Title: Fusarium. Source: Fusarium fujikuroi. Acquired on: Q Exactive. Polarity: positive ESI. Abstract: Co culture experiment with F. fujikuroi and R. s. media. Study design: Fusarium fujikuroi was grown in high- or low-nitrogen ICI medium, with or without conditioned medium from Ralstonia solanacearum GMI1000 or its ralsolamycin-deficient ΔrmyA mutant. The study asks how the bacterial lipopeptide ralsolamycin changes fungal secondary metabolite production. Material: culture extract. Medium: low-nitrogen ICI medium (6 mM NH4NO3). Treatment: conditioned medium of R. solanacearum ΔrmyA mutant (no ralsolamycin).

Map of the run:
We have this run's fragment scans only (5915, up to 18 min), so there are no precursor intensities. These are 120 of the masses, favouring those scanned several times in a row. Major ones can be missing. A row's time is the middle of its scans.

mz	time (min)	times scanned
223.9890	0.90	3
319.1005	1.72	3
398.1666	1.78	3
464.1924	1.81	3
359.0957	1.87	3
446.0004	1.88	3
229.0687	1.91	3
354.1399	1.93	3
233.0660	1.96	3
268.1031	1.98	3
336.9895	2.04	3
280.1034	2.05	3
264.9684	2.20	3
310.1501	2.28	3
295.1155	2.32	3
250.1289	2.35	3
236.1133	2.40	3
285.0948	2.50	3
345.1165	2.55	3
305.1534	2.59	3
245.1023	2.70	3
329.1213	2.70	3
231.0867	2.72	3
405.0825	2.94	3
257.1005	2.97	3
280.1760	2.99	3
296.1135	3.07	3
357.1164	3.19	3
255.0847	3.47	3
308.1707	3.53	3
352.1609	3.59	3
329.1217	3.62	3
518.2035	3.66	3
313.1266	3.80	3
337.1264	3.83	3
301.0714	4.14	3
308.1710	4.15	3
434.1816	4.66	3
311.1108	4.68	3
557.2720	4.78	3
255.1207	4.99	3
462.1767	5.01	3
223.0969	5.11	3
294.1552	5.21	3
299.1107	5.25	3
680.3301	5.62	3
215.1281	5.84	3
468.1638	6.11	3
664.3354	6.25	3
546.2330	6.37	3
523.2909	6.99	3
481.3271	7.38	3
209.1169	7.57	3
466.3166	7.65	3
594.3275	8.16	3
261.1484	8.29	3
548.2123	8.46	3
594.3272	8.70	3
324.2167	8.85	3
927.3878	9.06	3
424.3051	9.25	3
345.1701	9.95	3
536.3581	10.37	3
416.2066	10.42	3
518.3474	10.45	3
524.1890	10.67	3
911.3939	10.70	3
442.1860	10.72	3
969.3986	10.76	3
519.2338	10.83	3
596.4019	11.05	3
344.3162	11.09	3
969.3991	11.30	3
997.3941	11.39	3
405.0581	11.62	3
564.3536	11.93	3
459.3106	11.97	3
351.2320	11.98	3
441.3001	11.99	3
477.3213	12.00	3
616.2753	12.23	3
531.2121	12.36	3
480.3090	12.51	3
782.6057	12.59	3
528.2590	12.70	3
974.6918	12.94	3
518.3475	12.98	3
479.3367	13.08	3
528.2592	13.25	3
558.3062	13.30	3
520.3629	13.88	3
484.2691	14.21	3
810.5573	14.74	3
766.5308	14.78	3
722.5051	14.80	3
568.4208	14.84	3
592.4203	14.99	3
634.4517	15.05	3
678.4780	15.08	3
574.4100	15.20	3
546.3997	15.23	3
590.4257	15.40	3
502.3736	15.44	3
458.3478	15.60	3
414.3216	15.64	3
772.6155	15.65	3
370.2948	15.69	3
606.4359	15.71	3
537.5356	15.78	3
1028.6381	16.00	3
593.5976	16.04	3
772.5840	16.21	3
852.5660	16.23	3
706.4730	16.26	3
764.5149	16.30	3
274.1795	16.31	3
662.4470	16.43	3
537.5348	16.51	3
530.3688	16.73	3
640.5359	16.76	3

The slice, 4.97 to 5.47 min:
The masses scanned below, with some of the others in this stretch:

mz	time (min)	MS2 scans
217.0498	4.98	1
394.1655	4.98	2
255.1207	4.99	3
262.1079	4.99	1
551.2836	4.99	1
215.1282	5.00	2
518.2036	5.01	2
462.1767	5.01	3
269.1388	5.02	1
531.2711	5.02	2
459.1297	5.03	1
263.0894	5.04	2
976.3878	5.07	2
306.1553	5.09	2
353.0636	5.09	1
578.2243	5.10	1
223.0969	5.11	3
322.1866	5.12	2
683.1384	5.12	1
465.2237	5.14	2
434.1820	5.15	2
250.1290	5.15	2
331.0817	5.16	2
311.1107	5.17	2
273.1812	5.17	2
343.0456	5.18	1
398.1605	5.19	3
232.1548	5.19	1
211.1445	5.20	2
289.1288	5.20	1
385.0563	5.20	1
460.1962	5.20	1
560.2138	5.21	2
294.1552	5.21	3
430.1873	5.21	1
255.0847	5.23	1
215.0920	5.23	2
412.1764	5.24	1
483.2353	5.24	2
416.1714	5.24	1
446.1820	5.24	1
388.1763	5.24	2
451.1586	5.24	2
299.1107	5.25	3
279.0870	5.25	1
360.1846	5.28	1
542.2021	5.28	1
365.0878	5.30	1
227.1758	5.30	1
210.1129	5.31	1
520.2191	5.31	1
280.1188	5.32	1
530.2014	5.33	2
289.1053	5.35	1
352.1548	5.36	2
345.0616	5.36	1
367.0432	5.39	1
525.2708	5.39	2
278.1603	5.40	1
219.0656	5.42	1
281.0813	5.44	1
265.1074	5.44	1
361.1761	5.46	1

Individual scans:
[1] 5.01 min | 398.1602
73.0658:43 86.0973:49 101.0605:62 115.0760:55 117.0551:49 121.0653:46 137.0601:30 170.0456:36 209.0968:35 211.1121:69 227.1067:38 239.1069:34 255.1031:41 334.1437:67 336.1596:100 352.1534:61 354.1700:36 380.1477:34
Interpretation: Best ion formula, uncertain: C22H24NO6+.
Fragment ions:
- 73.0658 C4H9O+
- 86.0973 C5H12N+
- 101.0605 C5H9O2+
- 115.0760 C6H11O2+
- 117.0551 C5H9O3+
- 121.0653 C8H9O+
- 137.0601 C8H9O2+
- 170.0456 C7H8NO4+
- 209.0968 C15H13O+ (loss of C7H11NO5)
- 211.1121 C15H15O+ (loss of C7H9NO5)
- 227.1067 C15H15O2+ (loss of C7H9NO4)
- 239.1069 C16H15O2+ (loss of C6H9NO4)
- 255.1031 C16H15O3+ (loss of C6H9NO3)
- 334.1437 C21H20NO3+ (loss of CH2O2 + H2O)
- 336.1596 C21H22NO3+ (loss of CH2O3)
- 354.1700 C21H24NO4+ (loss of CO2)

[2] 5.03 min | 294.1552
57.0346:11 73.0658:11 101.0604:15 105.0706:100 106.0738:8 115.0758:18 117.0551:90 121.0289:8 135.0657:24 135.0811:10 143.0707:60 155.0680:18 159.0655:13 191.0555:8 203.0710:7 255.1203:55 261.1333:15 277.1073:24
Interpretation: Best ion formula, uncertain: C12H24NO7+. Another ion of the same compound would help confirm this.
Fragment ions:
- 57.0346 C3H5O+
- 73.0658 C4H9O+
- 101.0604 C5H9O2+ (loss of C7H15NO5)
- 105.0706 C8H9+
- 115.0758 C6H11O2+ (loss of C6H13NO5)
- 117.0551 C5H9O3+ (loss of C7H15NO4)
- 121.0289 C7H5O2+
- 135.0657 C5H11O4+ (loss of C7H13NO3)
- 135.0811 C9H11O+
- 143.0707 C7H11O3+ (loss of C5H13NO4)
- 159.0655 C7H11O4+ (loss of C5H13NO3)
- 191.0555 C7H11O6+ (loss of C5H13NO)

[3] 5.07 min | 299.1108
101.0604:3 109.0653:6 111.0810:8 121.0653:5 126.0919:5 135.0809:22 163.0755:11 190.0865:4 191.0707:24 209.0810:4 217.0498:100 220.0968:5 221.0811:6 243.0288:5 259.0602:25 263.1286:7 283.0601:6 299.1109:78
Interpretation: By mass alone: 135.0809 C9H11O+, 126.0919 C7H12NO+, 111.0810 C7H11O+, 109.0653 C7H9O+.

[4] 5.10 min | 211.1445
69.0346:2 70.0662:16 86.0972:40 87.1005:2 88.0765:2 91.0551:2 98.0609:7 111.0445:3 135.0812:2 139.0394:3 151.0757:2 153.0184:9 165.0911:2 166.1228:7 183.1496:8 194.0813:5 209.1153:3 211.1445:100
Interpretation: Likely Cyclo(proline-leucine), CC(C)CC1NC(=O)C2CCCN2C1=O or a close isomer (C11H18N2O2, [M+H]+).
Fragment ions:
- 69.0346 C4H5O+ (loss of C7H14N2O)
- 70.0662 C4H8N+ (loss of C7H11NO2)
- 86.0972 C5H12N+ (loss of C6H7NO2)
- 88.0765 C4H10NO+ (loss of C7H9NO)
- 91.0551 C7H7+ (loss of C4H12N2O2)
- 98.0609 C5H8NO+ (loss of C6H11NO)
- 111.0445 C6H7O2+ (loss of C5H12N2)
- 135.0812 C9H11O+ (loss of C2H8N2O)
- 151.0757 C9H11O2+ (loss of C2H8N2)
- 165.0911 C10H13O2+ (loss of CH6N2)
- 166.1228 C10H16NO+ (loss of CH3NO)
- 183.1496 C10H19N2O+ (loss of CO)
- 211.1445 C11H19N2O2+ (precursor)
Candidates for C11H18N2O2 [M+H]+, with the chance of each:
- 0.44 Cyclo(proline-leucine), CC(C)CC1NC(=O)C2CCCN2C1=O
- 0.56 something else

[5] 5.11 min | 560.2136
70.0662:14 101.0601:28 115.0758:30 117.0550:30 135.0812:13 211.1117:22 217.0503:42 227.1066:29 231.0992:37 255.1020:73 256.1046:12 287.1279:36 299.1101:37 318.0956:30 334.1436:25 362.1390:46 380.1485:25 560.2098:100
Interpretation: By mass alone: 135.0812 C9H11O+, 117.0550 C5H9O3+, 115.0758 C6H11O2+, 101.0601 C5H9O2+.

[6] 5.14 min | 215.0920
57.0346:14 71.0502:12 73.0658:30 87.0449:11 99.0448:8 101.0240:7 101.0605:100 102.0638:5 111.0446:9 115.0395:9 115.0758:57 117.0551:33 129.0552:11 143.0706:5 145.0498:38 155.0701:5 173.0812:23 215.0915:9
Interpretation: Best ion formula, uncertain: C10H15O5+.
Fragment ions:
- 57.0346 C3H5O+ (loss of C7H10O4)
- 71.0502 C4H7O+ (loss of C6H8O4)
- 73.0658 C4H9O+ (loss of C6H6O4)
- 87.0449 C4H7O2+ (loss of C6H8O3)
- 99.0448 C5H7O2+ (loss of C5H8O3)
- 101.0240 C4H5O3+ (loss of C6H10O2)
- 101.0605 C5H9O2+ (loss of C5H6O3)
- 111.0446 C6H7O2+ (loss of C4H8O3)
- 115.0395 C5H7O3+ (loss of C5H8O2)
- 115.0758 C6H11O2+ (loss of C4H4O3)
- 117.0551 C5H9O3+ (loss of C5H6O2)
- 129.0552 C6H9O3+ (loss of C4H6O2)
- 143.0706 C7H11O3+ (loss of C3H4O2)
- 145.0498 C6H9O4+ (loss of C4H6O)
- 155.0701 C8H11O3+ (loss of C2H4O2)
- 173.0812 C8H13O4+ (loss of C2H2O)
- 215.0915 C10H15O5+ (precursor)

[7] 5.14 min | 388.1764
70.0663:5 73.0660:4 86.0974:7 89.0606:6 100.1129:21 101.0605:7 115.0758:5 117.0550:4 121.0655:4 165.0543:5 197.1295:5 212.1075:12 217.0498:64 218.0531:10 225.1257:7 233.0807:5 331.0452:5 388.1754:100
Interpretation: By mass alone: 121.0655 C8H9O+, 117.0550 C5H9O3+, 115.0758 C6H11O2+, 101.0605 C5H9O2+, 100.1129 C6H14N+, 89.0606 C4H9O2+, 86.0974 C5H12N+.

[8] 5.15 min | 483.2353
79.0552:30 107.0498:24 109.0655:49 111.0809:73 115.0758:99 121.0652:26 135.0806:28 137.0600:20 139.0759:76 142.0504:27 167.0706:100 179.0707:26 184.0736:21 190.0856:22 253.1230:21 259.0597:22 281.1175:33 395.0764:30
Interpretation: By mass alone: 142.0504 C6H8NO3+, 121.0652 C8H9O+, 115.0758 C6H11O2+, 111.0809 C7H11O+, 109.0655 C7H9O+, 107.0498 C7H7O+, 79.0552 C6H7+.

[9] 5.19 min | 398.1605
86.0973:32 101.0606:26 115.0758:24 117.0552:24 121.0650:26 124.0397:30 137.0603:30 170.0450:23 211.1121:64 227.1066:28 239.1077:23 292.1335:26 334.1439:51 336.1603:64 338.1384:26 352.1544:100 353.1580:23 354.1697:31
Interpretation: Best ion formula, uncertain: C22H24NO6+.
Fragment ions:
- 86.0973 C5H12N+
- 101.0606 C5H9O2+
- 115.0758 C6H11O2+
- 117.0552 C5H9O3+
- 121.0650 C8H9O+
- 124.0397 C6H6NO2+
- 137.0603 C8H9O2+
- 170.0450 C7H8NO4+
- 211.1121 C15H15O+ (loss of C7H9NO5)
- 227.1066 C15H15O2+ (loss of C7H9NO4)
- 239.1077 C16H15O2+ (loss of C6H9NO4)
- 292.1335 C19H18NO2+ (loss of C3H6O4)
- 334.1439 C21H20NO3+ (loss of CH2O2 + H2O)
- 336.1603 C21H22NO3+ (loss of CH2O3)
- 338.1384 C20H20NO4+ (loss of C2H4O2)
- 352.1544 C21H22NO4+ (loss of CH2O2)
- 354.1697 C21H24NO4+ (loss of CO2)

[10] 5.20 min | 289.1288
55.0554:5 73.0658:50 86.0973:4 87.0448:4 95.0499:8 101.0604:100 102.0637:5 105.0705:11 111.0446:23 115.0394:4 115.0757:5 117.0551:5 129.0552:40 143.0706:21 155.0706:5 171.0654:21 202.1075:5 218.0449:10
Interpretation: Precursor loses C6H10O4 to 143.0706. By mass alone: 143.0706 C7H11O3+, 129.0552 C6H9O3+, 111.0446 C6H7O2+, 105.0705 C8H9+, 101.0604 C5H9O2+, 95.0499 C6H7O+.

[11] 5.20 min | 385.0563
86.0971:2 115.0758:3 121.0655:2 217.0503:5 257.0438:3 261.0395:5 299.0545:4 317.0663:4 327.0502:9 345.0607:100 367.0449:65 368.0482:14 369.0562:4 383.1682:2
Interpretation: Tentative formulas, best first: C19H13O9+, score 0.85. Under C19H13O9+: assigned product ions: 367.0449 C19H11O8+, 327.0502 C17H11O7+, 261.0395 C13H9O6+, 217.0503 C12H9O4+.

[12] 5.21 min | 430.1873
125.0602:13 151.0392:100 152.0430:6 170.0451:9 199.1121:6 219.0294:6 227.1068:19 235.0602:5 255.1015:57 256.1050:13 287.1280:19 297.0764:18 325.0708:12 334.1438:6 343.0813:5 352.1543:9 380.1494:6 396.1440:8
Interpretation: Reads as calcium adduct ion (CaC17H32N3O7+).

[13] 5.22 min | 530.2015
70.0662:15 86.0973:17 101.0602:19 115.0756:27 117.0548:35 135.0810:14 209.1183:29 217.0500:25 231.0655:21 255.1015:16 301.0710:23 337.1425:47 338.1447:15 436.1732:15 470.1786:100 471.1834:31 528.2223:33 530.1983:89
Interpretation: By mass alone: 135.0810 C9H11O+, 117.0548 C5H9O3+, 115.0756 C6H11O2+, 101.0602 C5H9O2+, 86.0973 C5H12N+. Often a marker: 86.0973 (leucine or isoleucine immonium); isomers are possible.

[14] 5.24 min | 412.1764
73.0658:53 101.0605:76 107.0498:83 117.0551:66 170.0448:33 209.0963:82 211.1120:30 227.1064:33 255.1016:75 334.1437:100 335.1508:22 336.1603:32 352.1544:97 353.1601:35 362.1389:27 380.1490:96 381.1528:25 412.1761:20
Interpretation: Reads as metal adduct ion.

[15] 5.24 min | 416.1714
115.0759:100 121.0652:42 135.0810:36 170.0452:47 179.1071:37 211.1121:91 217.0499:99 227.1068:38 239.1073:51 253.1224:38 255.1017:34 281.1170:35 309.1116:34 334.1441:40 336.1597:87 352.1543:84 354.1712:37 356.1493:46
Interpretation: By mass alone: 135.0810 C9H11O+, 121.0652 C8H9O+, 115.0759 C6H11O2+. Tentative formulas, best first: C22H26NO7+, score 0.47.

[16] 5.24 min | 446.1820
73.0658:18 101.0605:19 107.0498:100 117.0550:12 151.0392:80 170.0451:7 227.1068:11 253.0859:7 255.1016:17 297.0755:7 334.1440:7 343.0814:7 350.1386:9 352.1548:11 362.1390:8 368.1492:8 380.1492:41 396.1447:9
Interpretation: By mass alone: 117.0550 C5H9O3+, 107.0498 C7H7O+, 101.0605 C5H9O2+. Tentative formulas, best first: C23H28NO8+, score 0.49.

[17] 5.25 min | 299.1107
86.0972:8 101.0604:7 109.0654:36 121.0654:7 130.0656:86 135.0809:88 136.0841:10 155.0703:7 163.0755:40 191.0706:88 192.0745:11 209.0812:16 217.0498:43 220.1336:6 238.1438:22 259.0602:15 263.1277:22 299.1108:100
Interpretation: Likely formula C12H20O7 ([M+Na]+, ion C12H20NaO7+). Another ion of the same compound would help confirm this.
Fragment ions:
- 101.0604 C5H9O2+ (loss of C7H11NaO5)
- 109.0654 C7H9O+ (loss of C5H11NaO6)
- 121.0654 C8H9O+
- 135.0809 C9H11O+
- 155.0703 C8H11O3+ (loss of C4H9NaO4)
- 163.0755 C10H11O2+
- 191.0706 C11H11O3+
- 209.0812 C11H13O4+
- 299.1108 C12H20NaO7+ (precursor)

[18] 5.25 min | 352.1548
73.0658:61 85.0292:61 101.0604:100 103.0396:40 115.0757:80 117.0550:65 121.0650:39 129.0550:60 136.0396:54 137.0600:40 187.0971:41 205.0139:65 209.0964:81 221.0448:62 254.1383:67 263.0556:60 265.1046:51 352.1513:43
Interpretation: Tentative formulas, best first: C21H22NO4+, score 0.77. If right, neutral C21H21NO4, [M+H]+. Under C21H22NO4+: peaks explained: 209.0964 C15H13O+, 187.0971 C9H15O4+, 137.0600 C8H9O2+, 136.0396 C7H6NO2+, 129.0550 C6H9O3+, 121.0650 C8H9O+, 117.0550 C5H9O3+, 115.0757 C6H11O2+, 103.0396 C4H7O3+, 101.0604 C5H9O2+, 85.0292 C4H5O2+, 73.0658 C4H9O+.

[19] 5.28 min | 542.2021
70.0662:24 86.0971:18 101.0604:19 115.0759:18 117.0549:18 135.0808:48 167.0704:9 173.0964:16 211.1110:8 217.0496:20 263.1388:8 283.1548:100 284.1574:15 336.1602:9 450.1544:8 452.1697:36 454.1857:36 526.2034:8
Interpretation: Tentative formulas, best first: C28H32NO10+, score 0.67. Under C28H32NO10+: peaks explained: 336.1602 C21H22NO3+, 283.1548 C15H23O5+, 217.0496 C12H9O4+, 173.0964 C12H13O+, 167.0704 C9H11O3+, 135.0808 C9H11O+, 117.0549 C5H9O3+, 115.0759 C6H11O2+, 101.0604 C5H9O2+, 86.0971 C5H12N+, 70.0662 C4H8N+.

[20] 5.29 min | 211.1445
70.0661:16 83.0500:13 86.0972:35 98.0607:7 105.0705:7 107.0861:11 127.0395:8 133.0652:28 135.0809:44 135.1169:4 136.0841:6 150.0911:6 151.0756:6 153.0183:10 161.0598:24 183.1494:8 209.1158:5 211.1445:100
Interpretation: Best ion formula, uncertain: C11H19N2O2+. A better scan would help confirm this.
Fragment ions:
- 70.0661 C4H8N+ (loss of C7H11NO2)
- 83.0500 C5H7O+ (loss of C6H12N2O)
- 86.0972 C5H12N+ (loss of C6H7NO2)
- 98.0607 C5H8NO+ (loss of C6H11NO)
- 105.0705 C8H9+ (loss of C3H10N2O2)
- 107.0861 C8H11+ (loss of C3H8N2O2)
- 133.0652 C9H9O+
- 135.0809 C9H11O+ (loss of C2H8N2O)
- 135.1169 C10H15+ (loss of CH4N2O2)
- 150.0911 C9H12NO+ (loss of C2H7NO)
- 151.0756 C9H11O2+ (loss of C2H8N2)
- 183.1494 C10H19N2O+ (loss of CO)
- 211.1445 C11H19N2O2+ (precursor)

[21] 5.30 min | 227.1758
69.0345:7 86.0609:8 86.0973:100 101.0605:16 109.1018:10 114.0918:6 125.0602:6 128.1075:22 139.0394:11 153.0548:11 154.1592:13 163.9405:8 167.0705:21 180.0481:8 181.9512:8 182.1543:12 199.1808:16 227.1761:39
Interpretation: Best ion formula, uncertain: C12H23N2O2+.
Fragment ions:
- 69.0345 C4H5O+ (loss of C8H18N2O)
- 86.0609 C4H8NO+ (loss of C8H15NO)
- 86.0973 C5H12N+ (loss of C7H11NO2)
- 101.0605 C5H9O2+ (loss of C7H14N2)
- 109.1018 C8H13+ (loss of C4H10N2O2)
- 114.0918 C6H12NO+ (loss of C6H11NO)
- 125.0602 C7H9O2+ (loss of C5H14N2)
- 128.1075 C7H14NO+ (loss of C5H9NO)
- 154.1592 C10H20N+ (loss of C2H3NO2)
- 182.1543 C11H20NO+ (loss of CH3NO)
- 199.1808 C11H23N2O+ (loss of CO)
- 227.1761 C12H23N2O2+ (precursor)
Candidates, with the chance of each:
- 0.25 Leucylleucine, CC(C)CC(N)C(=O)NC(CC(C)C)C(=O)O as [M+H-H2O]+
- 0.05 Cyclo-(Leu-Ile), CCC(C)C1N=C(O)C(CC(C)C)N=C1O as [M+H]+
- 0.70 something else

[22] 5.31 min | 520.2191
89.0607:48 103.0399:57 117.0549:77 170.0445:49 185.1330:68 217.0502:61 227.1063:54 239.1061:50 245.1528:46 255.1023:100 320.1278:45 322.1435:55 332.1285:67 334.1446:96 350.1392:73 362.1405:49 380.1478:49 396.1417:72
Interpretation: By mass alone: 117.0549 C5H9O3+, 103.0399 C4H7O3+, 89.0607 C4H9O2+. Often a marker: 89.0607 (polyethylene glycol unit); isomers are possible.

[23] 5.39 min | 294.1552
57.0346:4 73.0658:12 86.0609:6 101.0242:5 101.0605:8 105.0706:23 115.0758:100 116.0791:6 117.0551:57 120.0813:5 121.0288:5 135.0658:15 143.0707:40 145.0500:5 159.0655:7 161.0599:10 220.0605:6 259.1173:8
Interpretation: Appears at about the same time as scan 17, and together they fit one molecule, C12H20O7, as [M+Na]+ there and [M+NH4]+ here. The ion is then C12H24NO7+.
Fragment ions:
- 57.0346 C3H5O+
- 73.0658 C4H9O+
- 101.0242 C4H5O3+ (loss of C8H19NO4)
- 101.0605 C5H9O2+ (loss of C7H15NO5)
- 105.0706 C8H9+
- 115.0758 C6H11O2+ (loss of C6H13NO5)
- 117.0551 C5H9O3+ (loss of C7H15NO4)
- 121.0288 C7H5O2+
- 135.0658 C5H11O4+ (loss of C7H13NO3)
- 143.0707 C7H11O3+ (loss of C5H13NO4)
- 145.0500 C6H9O4+ (loss of C6H15NO3)
- 159.0655 C7H11O4+ (loss of C5H13NO3)
- 161.0599 C10H9O2+

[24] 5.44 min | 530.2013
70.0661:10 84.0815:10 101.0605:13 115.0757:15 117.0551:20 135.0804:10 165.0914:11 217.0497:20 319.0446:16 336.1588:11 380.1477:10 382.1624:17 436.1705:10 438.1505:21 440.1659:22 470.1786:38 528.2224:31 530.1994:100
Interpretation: By mass alone: 117.0551 C5H9O3+, 115.0757 C6H11O2+, 101.0605 C5H9O2+, 84.0815 C5H10N+, 70.0661 C4H8N+. Often a marker: 84.0815 (lysine or pipecolate immonium), 70.0661 (proline immonium); isomers are possible.

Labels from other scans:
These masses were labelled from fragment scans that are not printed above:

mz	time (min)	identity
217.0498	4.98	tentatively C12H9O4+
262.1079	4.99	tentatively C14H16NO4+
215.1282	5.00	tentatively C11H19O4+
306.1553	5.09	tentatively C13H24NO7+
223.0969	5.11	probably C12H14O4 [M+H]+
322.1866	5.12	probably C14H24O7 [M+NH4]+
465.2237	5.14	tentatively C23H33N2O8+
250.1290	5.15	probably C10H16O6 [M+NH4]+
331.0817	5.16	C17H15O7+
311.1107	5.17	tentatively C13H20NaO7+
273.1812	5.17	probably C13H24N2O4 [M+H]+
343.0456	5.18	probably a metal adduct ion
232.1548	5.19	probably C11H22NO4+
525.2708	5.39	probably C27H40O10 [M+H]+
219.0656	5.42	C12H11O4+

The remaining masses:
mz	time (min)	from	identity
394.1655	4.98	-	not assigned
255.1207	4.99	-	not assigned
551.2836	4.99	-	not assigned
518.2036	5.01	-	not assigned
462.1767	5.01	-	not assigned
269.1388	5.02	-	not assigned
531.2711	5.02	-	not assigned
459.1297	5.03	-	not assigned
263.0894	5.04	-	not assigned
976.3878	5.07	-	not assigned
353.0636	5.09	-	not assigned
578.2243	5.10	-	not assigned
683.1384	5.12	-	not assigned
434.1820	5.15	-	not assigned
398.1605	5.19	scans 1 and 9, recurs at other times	tentatively C22H24NO6+ (perhaps background, or a peak's tail)
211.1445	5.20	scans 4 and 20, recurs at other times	likely Cyclo(proline-leucine) or an isomer, C11H18N2O2 [M+H]+ (perhaps background, or a peak's tail)
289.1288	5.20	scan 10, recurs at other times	not assigned (perhaps background, or a peak's tail)
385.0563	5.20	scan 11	not assigned
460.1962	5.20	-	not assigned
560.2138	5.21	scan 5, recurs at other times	not assigned (perhaps background, or a peak's tail)
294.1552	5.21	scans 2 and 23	probably C12H20O7 [M+NH4]+
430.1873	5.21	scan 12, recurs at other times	probably a calcium adduct ion (perhaps background, or a peak's tail)
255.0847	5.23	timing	probably [M+Na]+ of the molecule that gives 250.1290 (C10H16O6)
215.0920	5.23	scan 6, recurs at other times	tentatively C10H15O5+ (perhaps background, or a peak's tail)
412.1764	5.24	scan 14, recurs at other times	probably a metal adduct ion (perhaps background, or a peak's tail)
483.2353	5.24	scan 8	not assigned
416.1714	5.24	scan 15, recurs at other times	not assigned (perhaps background, or a peak's tail)
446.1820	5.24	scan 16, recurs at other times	not assigned (perhaps background, or a peak's tail)
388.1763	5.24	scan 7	not assigned
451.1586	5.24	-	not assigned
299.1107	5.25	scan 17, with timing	probably [M+Na]+ of the molecule that gives 294.1552 (C12H20O7)
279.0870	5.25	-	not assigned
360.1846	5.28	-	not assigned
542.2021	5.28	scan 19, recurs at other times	not assigned (perhaps background, or a peak's tail)
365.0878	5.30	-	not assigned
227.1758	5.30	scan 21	tentatively C12H23N2O2+
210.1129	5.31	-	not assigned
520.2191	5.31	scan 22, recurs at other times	not assigned (perhaps background, or a peak's tail)
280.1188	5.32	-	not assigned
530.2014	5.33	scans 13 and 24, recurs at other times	not assigned (perhaps background, or a peak's tail)
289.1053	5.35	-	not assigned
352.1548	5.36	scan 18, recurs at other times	not assigned (perhaps background, or a peak's tail)
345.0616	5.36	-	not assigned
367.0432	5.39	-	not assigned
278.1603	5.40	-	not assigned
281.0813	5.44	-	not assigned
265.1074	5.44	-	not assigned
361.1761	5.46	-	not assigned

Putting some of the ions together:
- At 5.15 min, 2 masses probably come from one molecule, C10H16O6: 250.1290 [M+NH4]+ and 255.0847 [M+Na]+.
- At 5.21 min, 2 masses probably come from one molecule, C12H20O7: 294.1552 [M+NH4]+ and 299.1107 [M+Na]+.